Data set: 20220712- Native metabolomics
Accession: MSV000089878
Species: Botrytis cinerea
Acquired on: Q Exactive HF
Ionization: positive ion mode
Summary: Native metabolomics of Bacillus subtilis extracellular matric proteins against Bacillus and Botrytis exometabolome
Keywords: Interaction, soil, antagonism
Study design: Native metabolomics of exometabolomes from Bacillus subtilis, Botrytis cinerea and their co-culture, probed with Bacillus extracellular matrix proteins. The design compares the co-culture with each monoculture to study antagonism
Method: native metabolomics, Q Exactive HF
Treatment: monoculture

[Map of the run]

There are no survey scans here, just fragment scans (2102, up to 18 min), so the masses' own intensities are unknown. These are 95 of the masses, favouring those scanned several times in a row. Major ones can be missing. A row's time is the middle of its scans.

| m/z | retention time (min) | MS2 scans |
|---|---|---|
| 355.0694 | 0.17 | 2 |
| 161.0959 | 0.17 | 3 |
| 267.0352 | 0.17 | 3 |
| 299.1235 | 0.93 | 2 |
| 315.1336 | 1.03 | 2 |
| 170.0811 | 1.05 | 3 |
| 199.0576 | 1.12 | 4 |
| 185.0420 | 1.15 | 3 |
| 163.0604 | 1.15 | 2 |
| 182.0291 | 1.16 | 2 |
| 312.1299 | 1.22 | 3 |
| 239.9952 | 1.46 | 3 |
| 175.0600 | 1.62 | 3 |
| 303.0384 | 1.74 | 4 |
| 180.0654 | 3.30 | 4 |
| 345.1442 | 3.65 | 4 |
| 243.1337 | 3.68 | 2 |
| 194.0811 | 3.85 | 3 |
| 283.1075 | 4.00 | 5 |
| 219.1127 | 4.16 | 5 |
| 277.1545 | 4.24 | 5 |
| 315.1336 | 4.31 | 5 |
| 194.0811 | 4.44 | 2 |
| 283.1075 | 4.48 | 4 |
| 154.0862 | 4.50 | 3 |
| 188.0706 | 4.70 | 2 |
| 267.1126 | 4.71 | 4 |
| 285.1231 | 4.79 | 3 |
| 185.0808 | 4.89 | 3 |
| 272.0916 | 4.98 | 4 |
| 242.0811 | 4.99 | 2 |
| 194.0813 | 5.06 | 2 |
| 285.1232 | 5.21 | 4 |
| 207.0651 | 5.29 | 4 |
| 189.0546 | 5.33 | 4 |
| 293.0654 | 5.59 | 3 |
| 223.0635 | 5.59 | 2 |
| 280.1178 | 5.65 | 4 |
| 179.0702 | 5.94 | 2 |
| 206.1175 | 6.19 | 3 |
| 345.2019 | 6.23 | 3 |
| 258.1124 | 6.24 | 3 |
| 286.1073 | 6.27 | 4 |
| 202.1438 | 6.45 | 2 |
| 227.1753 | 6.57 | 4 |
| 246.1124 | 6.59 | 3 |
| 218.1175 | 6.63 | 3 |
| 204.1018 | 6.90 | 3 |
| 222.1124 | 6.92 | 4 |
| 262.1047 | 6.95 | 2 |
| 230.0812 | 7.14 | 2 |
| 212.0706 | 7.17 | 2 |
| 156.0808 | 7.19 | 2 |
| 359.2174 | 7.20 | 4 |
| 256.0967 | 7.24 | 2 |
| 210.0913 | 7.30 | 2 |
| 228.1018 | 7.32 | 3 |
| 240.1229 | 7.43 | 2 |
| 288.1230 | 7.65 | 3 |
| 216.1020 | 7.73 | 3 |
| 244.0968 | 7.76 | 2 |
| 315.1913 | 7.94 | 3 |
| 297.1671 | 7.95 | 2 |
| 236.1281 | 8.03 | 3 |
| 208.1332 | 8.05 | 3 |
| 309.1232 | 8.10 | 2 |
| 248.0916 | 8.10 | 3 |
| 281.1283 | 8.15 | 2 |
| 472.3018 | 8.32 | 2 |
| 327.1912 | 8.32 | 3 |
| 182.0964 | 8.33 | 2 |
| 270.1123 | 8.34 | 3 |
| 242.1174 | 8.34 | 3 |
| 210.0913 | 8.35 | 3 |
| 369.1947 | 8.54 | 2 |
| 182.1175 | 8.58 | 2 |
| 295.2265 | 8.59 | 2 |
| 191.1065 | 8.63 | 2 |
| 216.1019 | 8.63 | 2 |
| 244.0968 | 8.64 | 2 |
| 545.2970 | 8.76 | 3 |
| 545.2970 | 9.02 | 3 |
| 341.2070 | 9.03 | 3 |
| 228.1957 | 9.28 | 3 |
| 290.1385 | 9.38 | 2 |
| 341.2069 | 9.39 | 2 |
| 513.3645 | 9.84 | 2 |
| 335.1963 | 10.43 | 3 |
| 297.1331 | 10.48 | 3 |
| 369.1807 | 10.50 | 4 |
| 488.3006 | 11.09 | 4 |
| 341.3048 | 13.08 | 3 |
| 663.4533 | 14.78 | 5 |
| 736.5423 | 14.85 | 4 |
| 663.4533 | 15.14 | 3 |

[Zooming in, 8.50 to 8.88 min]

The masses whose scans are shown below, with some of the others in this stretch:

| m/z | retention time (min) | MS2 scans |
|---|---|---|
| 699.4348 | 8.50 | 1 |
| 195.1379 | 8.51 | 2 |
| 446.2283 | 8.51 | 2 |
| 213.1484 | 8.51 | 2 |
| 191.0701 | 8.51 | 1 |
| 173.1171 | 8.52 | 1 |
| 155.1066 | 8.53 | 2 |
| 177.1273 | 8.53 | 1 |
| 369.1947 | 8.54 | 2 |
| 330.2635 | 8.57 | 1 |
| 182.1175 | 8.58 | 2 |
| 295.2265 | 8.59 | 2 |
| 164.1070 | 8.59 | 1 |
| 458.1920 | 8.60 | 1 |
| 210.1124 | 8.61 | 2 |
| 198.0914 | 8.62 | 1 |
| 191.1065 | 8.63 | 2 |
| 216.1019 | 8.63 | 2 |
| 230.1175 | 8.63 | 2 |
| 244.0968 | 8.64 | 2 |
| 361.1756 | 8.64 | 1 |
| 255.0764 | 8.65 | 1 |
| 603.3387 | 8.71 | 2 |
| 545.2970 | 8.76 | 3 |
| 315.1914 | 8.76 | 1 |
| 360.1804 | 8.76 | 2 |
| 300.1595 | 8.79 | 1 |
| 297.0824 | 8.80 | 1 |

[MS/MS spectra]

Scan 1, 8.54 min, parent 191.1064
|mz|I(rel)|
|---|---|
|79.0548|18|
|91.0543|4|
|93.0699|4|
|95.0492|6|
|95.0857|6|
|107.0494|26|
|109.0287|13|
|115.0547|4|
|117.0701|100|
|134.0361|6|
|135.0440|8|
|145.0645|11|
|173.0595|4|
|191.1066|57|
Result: Ion formula C12H15O2+; adduct and structure open.
Peak assignments:
- 79.0548: C6H7+
- 91.0543: C7H7+
- 93.0699: C7H9+ (C5H6O2 lost)
- 95.0492: C6H7O+ (C6H8O lost)
- 95.0857: C7H11+ (C5H4O2 lost)
- 107.0494: C7H7O+ (C5H8O lost)
- 109.0287: C6H5O2+ (C6H10 lost)
- 117.0701: C9H9+ (C3H6O2 lost)
- 135.0440: C8H7O2+ (C4H8 lost)
- 145.0645: C10H9O+ (C2H6O lost)
- 191.1066: C12H15O2+ precursor

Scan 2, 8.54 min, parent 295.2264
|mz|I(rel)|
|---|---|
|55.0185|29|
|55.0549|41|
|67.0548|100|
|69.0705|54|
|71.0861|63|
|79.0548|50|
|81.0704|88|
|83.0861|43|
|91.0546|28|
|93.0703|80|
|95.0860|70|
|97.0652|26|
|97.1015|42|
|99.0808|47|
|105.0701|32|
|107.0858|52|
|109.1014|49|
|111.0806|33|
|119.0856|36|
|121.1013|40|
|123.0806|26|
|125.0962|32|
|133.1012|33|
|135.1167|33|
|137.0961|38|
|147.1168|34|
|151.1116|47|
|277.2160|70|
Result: Ion formula C18H31O3+; adduct and structure open.
Peak assignments:
- 55.0185: C3H3O+
- 55.0549: C4H7+
- 67.0548: C5H7+
- 69.0705: C5H9+
- 71.0861: C5H11+
- 79.0548: C6H7+
- 81.0704: C6H9+
- 83.0861: C6H11+
- 91.0546: C7H7+
- 93.0703: C7H9+
- 95.0860: C7H11+
- 97.0652: C6H9O+
- 97.1015: C7H13+
- 99.0808: C6H11O+
- 105.0701: C8H9+
- 107.0858: C8H11+
- 109.1014: C8H13+
- 111.0806: C7H11O+
- 119.0856: C9H11+
- 121.1013: C9H13+
- 123.0806: C8H11O+
- 125.0962: C8H13O+
- 133.1012: C10H13+
- 135.1167: C10H15+
- 137.0961: C9H13O+
- 147.1168: C11H15+
- 151.1116: C10H15O+
- 277.2160: C18H29O2+ (H2O lost)

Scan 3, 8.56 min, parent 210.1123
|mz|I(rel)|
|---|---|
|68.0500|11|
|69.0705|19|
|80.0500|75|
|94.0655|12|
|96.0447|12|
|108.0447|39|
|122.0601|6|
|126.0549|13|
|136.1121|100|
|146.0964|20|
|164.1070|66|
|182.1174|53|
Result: Ion C11H16NO3+, likely [M+H]+ of C11H15NO3; structure open. Likely class: Carboxylic acids and derivatives.
Possible structures for C11H15NO3 [M+H]+ (probability):
- 2-(2-formylpyrrol-1-yl)-4-methylpentanoic acid, CC(C)CC(C(=O)O)n1cccc1C=O (24%)
- 2-(2-formylpyrrol-1-yl)-3-methylpentanoic acid, CCC(C)C(C(=O)O)n1cccc1C=O (15%)
- 6-(5-formyl-1H-pyrrol-2-yl)hexanoic acid, O=Cc1ccc(CCCCCC(=O)O)[nH]1 (5%)
- something else (56%)
Peak assignments:
- 68.0500: C4H6N+
- 69.0705: C5H9+
- 80.0500: C5H6N+
- 94.0655: C6H8N+
- 96.0447: C5H6NO+
- 108.0447: C6H6NO+
- 122.0601: C7H8NO+ (C4H8O2 lost)
- 126.0549: C6H8NO2+ (C5H8O lost)
- 136.1121: C9H14N+ (C2H2O3 lost)
- 146.0964: C10H12N+ (CH2O2 + H2O lost)
- 164.1070: C10H14NO+ (CH2O2 lost)
- 182.1174: C10H16NO2+ (CO lost)

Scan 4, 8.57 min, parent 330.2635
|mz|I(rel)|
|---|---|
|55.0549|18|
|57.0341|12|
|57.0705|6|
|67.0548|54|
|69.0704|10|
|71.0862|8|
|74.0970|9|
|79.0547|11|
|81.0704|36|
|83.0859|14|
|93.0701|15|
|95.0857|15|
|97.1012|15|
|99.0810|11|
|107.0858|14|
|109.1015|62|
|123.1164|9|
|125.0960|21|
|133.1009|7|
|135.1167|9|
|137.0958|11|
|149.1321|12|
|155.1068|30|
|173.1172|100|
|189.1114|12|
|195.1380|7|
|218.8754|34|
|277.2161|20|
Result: Ion C18H36NO4+, likely [M+NH4]+ of C18H32O4; structure open.
Peak assignments:
- 55.0549: C4H7+
- 57.0341: C3H5O+
- 57.0705: C4H9+
- 67.0548: C5H7+
- 69.0704: C5H9+
- 71.0862: C5H11+
- 79.0547: C6H7+
- 81.0704: C6H9+
- 83.0859: C6H11+
- 93.0701: C7H9+
- 95.0857: C7H11+
- 97.1012: C7H13+
- 99.0810: C6H11O+
- 107.0858: C8H11+
- 109.1015: C8H13+
- 123.1164: C9H15+
- 125.0960: C8H13O+
- 133.1009: C10H13+
- 135.1167: C10H15+
- 137.0958: C9H13O+
- 149.1321: C11H17+
- 155.1068: C9H15O2+
- 173.1172: C9H17O3+
- 277.2161: C18H29O2+ (2 H2O + NH3 lost)

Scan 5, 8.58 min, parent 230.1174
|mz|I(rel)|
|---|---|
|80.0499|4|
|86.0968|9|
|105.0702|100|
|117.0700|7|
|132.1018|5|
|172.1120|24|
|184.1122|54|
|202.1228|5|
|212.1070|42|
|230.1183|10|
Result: Ion C14H16NO2+, likely [M+H]+ of C14H15NO2; structure open.
Peak assignments:
- 80.0499: C5H6N+
- 105.0702: C8H9+
- 117.0700: C9H9+
- 172.1120: C12H14N+ (C2H2O2 lost)
- 184.1122: C13H14N+ (CH2O2 lost)
- 202.1228: C13H16NO+ (CO lost)
- 212.1070: C14H14NO+ (H2O lost)
- 230.1183: C14H16NO2+ precursor

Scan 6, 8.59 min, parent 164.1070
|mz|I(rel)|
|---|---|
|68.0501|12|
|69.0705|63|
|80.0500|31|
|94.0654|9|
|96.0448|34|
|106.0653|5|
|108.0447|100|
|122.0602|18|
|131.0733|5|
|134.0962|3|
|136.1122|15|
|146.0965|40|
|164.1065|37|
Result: Ion formula C10H14NO+; adduct and structure open. May be an in-source fragment.
Peak assignments:
- 68.0501: C4H6N+ (C6H8O lost)
- 69.0705: C5H9+ (C5H5NO lost)
- 80.0500: C5H6N+ (C5H8O lost)
- 94.0654: C6H8N+ (C4H6O lost)
- 96.0448: C5H6NO+ (C5H8 lost)
- 106.0653: C7H8N+ (C3H6O lost)
- 108.0447: C6H6NO+ (C4H8 lost)
- 122.0602: C7H8NO+ (C3H6 lost)
- 136.1122: C9H14N+ (CO lost)
- 146.0965: C10H12N+ (H2O lost)
- 164.1065: C10H14NO+ precursor

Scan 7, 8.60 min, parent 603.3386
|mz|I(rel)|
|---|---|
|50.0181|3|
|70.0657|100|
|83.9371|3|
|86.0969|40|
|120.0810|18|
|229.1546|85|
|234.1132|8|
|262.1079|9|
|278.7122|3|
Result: Ion formula C31H47N4O8+; adduct and structure open. Likely class: Polypeptides.
Peak assignments:
- 70.0657: C4H8N+
- 86.0969: C5H12N+
- 120.0810: C8H10N+
- 229.1546: C11H21N2O3+
- 234.1132: C13H16NO3+
- 262.1079: C14H16NO4+

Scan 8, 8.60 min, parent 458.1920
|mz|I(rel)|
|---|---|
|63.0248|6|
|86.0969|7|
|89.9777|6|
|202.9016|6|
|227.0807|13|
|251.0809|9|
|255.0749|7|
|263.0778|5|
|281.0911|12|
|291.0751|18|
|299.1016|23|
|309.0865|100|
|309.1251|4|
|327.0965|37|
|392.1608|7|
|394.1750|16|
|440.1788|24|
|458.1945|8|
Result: Ion C23H28N3O7+, likely [M+H]+ of C23H27N3O7; structure open.
Peak assignments:
- 86.0969: C5H12N+
- 251.0809: C15H11N2O2+
- 291.0751: C14H13NO6+•
- 309.0865: C17H13N2O4+
- 392.1608: C22H22N3O4+
- 394.1750: C19H26N2O7+•
- 458.1945: C23H28N3O7+ precursor

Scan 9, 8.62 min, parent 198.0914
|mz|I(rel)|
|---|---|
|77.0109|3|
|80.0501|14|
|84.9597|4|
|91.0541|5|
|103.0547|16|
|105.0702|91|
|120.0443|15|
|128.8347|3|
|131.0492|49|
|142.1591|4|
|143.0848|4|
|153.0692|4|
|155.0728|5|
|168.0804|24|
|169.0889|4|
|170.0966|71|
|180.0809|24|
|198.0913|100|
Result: Ion formula C13H12NO+; adduct and structure open.
Peak assignments:
- 80.0501: C5H6N+
- 91.0541: C7H7+
- 103.0547: C8H7+ (C5H5NO lost)
- 105.0702: C8H9+ (C5H3NO lost)
- 120.0443: C7H6NO+ (C6H6 lost)
- 131.0492: C9H7O+ (C4H5N lost)
- 143.0848: C11H11+ (C2HNO lost)
- 153.0692: C12H9+ (CH3NO lost)
- 168.0804: C12H10N+ (CH2O lost)
- 170.0966: C12H12N+ (CO lost)
- 180.0809: C13H10N+ (H2O lost)
- 198.0913: C13H12NO+ precursor

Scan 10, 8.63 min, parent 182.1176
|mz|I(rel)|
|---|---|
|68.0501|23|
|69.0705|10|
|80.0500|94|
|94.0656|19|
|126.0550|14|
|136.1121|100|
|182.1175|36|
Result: Ion formula C10H16NO2+; adduct and structure open. Likely class: Carboxylic acids and derivatives. May be an in-source fragment.
Peak assignments:
- 68.0501: C4H6N+
- 69.0705: C5H9+
- 80.0500: C5H6N+
- 94.0656: C6H8N+ (C4H8O2 lost)
- 126.0550: C6H8NO2+ (C4H8 lost)
- 136.1121: C9H14N+ (CH2O2 lost)
- 182.1175: C10H16NO2+ precursor

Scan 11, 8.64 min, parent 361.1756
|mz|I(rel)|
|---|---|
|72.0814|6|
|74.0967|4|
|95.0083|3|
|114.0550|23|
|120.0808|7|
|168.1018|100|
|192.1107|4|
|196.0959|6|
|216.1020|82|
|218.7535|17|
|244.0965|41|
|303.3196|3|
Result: Formula candidates: C19H25N2O5+, score 0.88. If right, neutral C19H24N2O5, [M+H]+. Under C19H25N2O5+: fragments: 244.0965 C14H14NO3+, 216.1020 C13H14NO2+, 168.1018 C9H14NO2+, 120.0808 C8H10N+, 114.0550 C5H8NO2+, 72.0814 C4H10N+.

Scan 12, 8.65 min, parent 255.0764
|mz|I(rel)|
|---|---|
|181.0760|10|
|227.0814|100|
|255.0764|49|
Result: Ion C14H11N2O3+, likely [M+H]+ of C14H10N2O3; structure open.
Possible structures for C14H10N2O3 [M+H]+ (probability):
- 9H-Pyrido(3,4-b)indole-3-carboxylic acid, 1-acetyl-, CC(=O)c1nc(C(=O)O)cc2c1[nH]c1ccccc12 (15%)
- O=C(O)c1cc2c([nH]c3ccccc32)c(C=CO)n1 (in silico) (5%)
- 5-methyl-4-oxo-1H-1,10-phenanthroline-2-carboxylic acid, Cc1cc2cccnc2c2[nH]c(C(=O)O)cc(=O)c12 (3%)
- something else (77%)
Peak assignments:
- 181.0760: C12H9N2+ (C2H2O3 lost)
- 227.0814: C13H11N2O2+ (CO lost)
- 255.0764: C14H11N2O3+ precursor

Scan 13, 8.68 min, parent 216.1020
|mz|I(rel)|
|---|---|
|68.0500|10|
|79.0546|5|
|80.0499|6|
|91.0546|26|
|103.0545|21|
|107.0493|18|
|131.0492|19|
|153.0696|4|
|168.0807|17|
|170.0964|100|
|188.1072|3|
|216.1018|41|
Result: Putatively 3-phenyl-2-pyrrolylpropanoic acid (C13H13NO2, [M+H]+): O=C(O)C(Cc1ccccc1)n1cccc1.
Peak assignments:
- 68.0500: C4H6N+ (piece *n1cccc1)
- 79.0546: C6H7+ (piece *c1ccccc1)
- 80.0499: C5H6N+
- 91.0546: C7H7+ benzyl/tropylium
- 103.0545: C8H7+
- 107.0493: C7H7O+
- 131.0492: C9H7O+ (C4H7NO lost)
- 153.0696: C12H9+ (CH5NO2 lost)
- 168.0807: C12H10N+ (CH4O2 lost)
- 170.0964: C12H12N+ (CH2O2 lost)
- 188.1072: C12H14NO+ (CO lost)
- 216.1018: C13H14NO2+ precursor

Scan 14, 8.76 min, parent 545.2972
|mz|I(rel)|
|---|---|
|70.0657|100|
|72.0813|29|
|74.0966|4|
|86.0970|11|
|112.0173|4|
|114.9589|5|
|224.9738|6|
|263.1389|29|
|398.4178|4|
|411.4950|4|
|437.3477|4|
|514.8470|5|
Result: Ion C28H41N4O7+, likely [M+H]+ of C28H40N4O7; structure open.
Peak assignments:
- 70.0657: C4H8N+
- 72.0813: C4H10N+
- 74.0966: C4H12N+
- 86.0970: C5H12N+
- 263.1389: C14H19N2O3+

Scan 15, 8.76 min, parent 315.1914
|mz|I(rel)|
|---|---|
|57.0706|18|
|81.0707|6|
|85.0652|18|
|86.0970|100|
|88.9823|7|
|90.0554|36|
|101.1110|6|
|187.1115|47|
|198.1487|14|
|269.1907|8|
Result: Ion C15H27N2O5+, likely [M+H]+ of C15H26N2O5; structure open. Likely class: Carboxylic acids and derivatives.
Peak assignments:
- 57.0706: C4H9+
- 81.0707: C6H9+
- 85.0652: C5H9O+
- 86.0970: C5H12N+
- 90.0554: C3H8NO2+
- 187.1115: C13H15O+
- 198.1487: C11H20NO2+

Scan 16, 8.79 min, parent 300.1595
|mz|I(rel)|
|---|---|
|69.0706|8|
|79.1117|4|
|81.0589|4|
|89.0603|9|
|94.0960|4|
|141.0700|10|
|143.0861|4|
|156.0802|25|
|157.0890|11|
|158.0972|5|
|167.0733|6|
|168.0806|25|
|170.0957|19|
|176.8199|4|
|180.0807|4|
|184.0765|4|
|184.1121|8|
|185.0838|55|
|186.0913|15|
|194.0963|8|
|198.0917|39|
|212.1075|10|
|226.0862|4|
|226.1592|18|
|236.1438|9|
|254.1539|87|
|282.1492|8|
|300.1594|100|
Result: Ion formula C18H22NO3+; adduct and structure open. Likely class: Carboxylic acids and derivatives.
Peak assignments:
- 69.0706: C5H9+
- 141.0700: C11H9+
- 143.0861: C11H11+
- 156.0802: C11H10N+
- 157.0890: C11H11N+•
- 158.0972: C11H12N+
- 168.0806: C12H10N+
- 170.0957: C12H12N+
- 180.0807: C13H10N+
- 184.0765: C12H10NO+
- 184.1121: C13H14N+
- 185.0838: C12H11NO+•
- 186.0913: C12H12NO+
- 194.0963: C14H12N+
- 198.0917: C13H12NO+
- 212.1075: C14H14NO+ (C4H8O2 lost)
- 226.0862: C14H12NO2+ (C4H10O lost)
- 226.1592: C16H20N+ (C2H2O3 lost)
- 236.1438: C17H18N+ (CH2O2 + H2O lost)
- 254.1539: C17H20NO+ (CH2O2 lost)
- 282.1492: C18H20NO2+ (H2O lost)
- 300.1594: C18H22NO3+ precursor

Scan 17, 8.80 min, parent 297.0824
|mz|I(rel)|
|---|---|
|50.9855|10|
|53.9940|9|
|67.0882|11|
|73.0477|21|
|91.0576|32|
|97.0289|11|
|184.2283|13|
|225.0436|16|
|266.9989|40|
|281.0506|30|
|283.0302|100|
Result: Reads as iron adduct ion (FeC10H25O4S+).

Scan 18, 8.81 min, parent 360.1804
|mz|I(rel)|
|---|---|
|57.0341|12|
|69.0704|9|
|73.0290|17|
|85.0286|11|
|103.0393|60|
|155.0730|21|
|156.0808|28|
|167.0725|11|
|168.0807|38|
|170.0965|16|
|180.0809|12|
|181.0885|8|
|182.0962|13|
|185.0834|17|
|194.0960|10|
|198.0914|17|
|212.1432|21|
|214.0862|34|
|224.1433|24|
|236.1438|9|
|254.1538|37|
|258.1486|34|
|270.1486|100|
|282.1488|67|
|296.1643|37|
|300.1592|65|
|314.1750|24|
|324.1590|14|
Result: Ion C20H26NO5+, likely [M+H]+ of C20H25NO5; structure open.
Peak assignments:
- 57.0341: C3H5O+
- 69.0704: C5H9+
- 73.0290: C3H5O2+
- 85.0286: C4H5O2+
- 103.0393: C4H7O3+
- 155.0730: C11H9N+•
- 156.0808: C11H10N+
- 167.0725: C12H9N+•
- 168.0807: C12H10N+
- 170.0965: C12H12N+
- 180.0809: C13H10N+
- 182.0962: C13H12N+
- 185.0834: C12H11NO+•
- 194.0960: C14H12N+
- 198.0914: C13H12NO+
- 212.1432: C15H18N+
- 214.0862: C13H12NO2+
- 224.1433: C16H18N+
- 236.1438: C17H18N+
- 254.1538: C17H20NO+
- 258.1486: C16H20NO2+
- 270.1486: C17H20NO2+ (C3H6O3 lost)
- 282.1488: C18H20NO2+ (C2H6O3 lost)
- 296.1643: C19H22NO2+ (CH2O2 + H2O lost)
- 300.1592: C18H22NO3+ (C2H4O2 lost)
- 314.1750: C19H24NO3+ (CH2O2 lost)
- 324.1590: C20H22NO3+ (2 H2O lost)

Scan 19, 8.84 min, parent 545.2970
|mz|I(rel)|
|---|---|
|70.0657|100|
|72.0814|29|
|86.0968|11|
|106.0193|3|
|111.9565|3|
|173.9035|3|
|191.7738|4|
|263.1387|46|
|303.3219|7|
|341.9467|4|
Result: Ion C28H41N4O7+, likely [M+H]+ of C28H40N4O7; structure open.
Peak assignments:
- 70.0657: C4H8N+
- 72.0814: C4H10N+
- 86.0968: C5H12N+
- 263.1387: C14H19N2O3+

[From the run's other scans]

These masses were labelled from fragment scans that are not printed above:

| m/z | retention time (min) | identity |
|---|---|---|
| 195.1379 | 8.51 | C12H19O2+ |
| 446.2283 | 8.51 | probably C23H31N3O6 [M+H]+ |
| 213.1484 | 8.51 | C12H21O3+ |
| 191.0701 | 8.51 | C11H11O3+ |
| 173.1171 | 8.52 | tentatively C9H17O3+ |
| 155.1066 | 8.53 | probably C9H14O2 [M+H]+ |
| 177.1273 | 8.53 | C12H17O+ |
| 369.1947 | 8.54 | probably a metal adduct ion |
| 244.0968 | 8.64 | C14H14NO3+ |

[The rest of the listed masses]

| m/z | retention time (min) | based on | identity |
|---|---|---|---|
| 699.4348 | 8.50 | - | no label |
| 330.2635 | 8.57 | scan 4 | probably C18H32O4 [M+NH4]+ |
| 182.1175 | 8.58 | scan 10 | C10H16NO2+ |
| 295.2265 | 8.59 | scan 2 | C18H31O3+ |
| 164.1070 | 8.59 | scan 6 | C10H14NO+ |
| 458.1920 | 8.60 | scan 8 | probably C23H27N3O7 [M+H]+ |
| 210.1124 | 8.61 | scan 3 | probably C11H15NO3 [M+H]+ |
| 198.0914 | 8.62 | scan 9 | C13H12NO+ |
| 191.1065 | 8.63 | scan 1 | C12H15O2+ |
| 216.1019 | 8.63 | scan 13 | putatively 3-phenyl-2-pyrrolylpropanoic acid, C13H13NO2 [M+H]+ |
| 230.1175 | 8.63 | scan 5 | probably C14H15NO2 [M+H]+ |
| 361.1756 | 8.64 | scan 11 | no label |
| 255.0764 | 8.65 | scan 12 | probably C14H10N2O3 [M+H]+ |
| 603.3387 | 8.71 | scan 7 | C31H47N4O8+ |
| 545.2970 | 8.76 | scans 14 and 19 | probably C28H40N4O7 [M+H]+ |
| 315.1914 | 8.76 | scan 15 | probably C15H26N2O5 [M+H]+ |
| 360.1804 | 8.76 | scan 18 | probably C20H25NO5 [M+H]+ |
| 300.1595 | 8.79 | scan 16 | C18H22NO3+ |
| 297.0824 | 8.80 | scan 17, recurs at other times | probably an iron adduct ion (perhaps background, or a peak's tail) |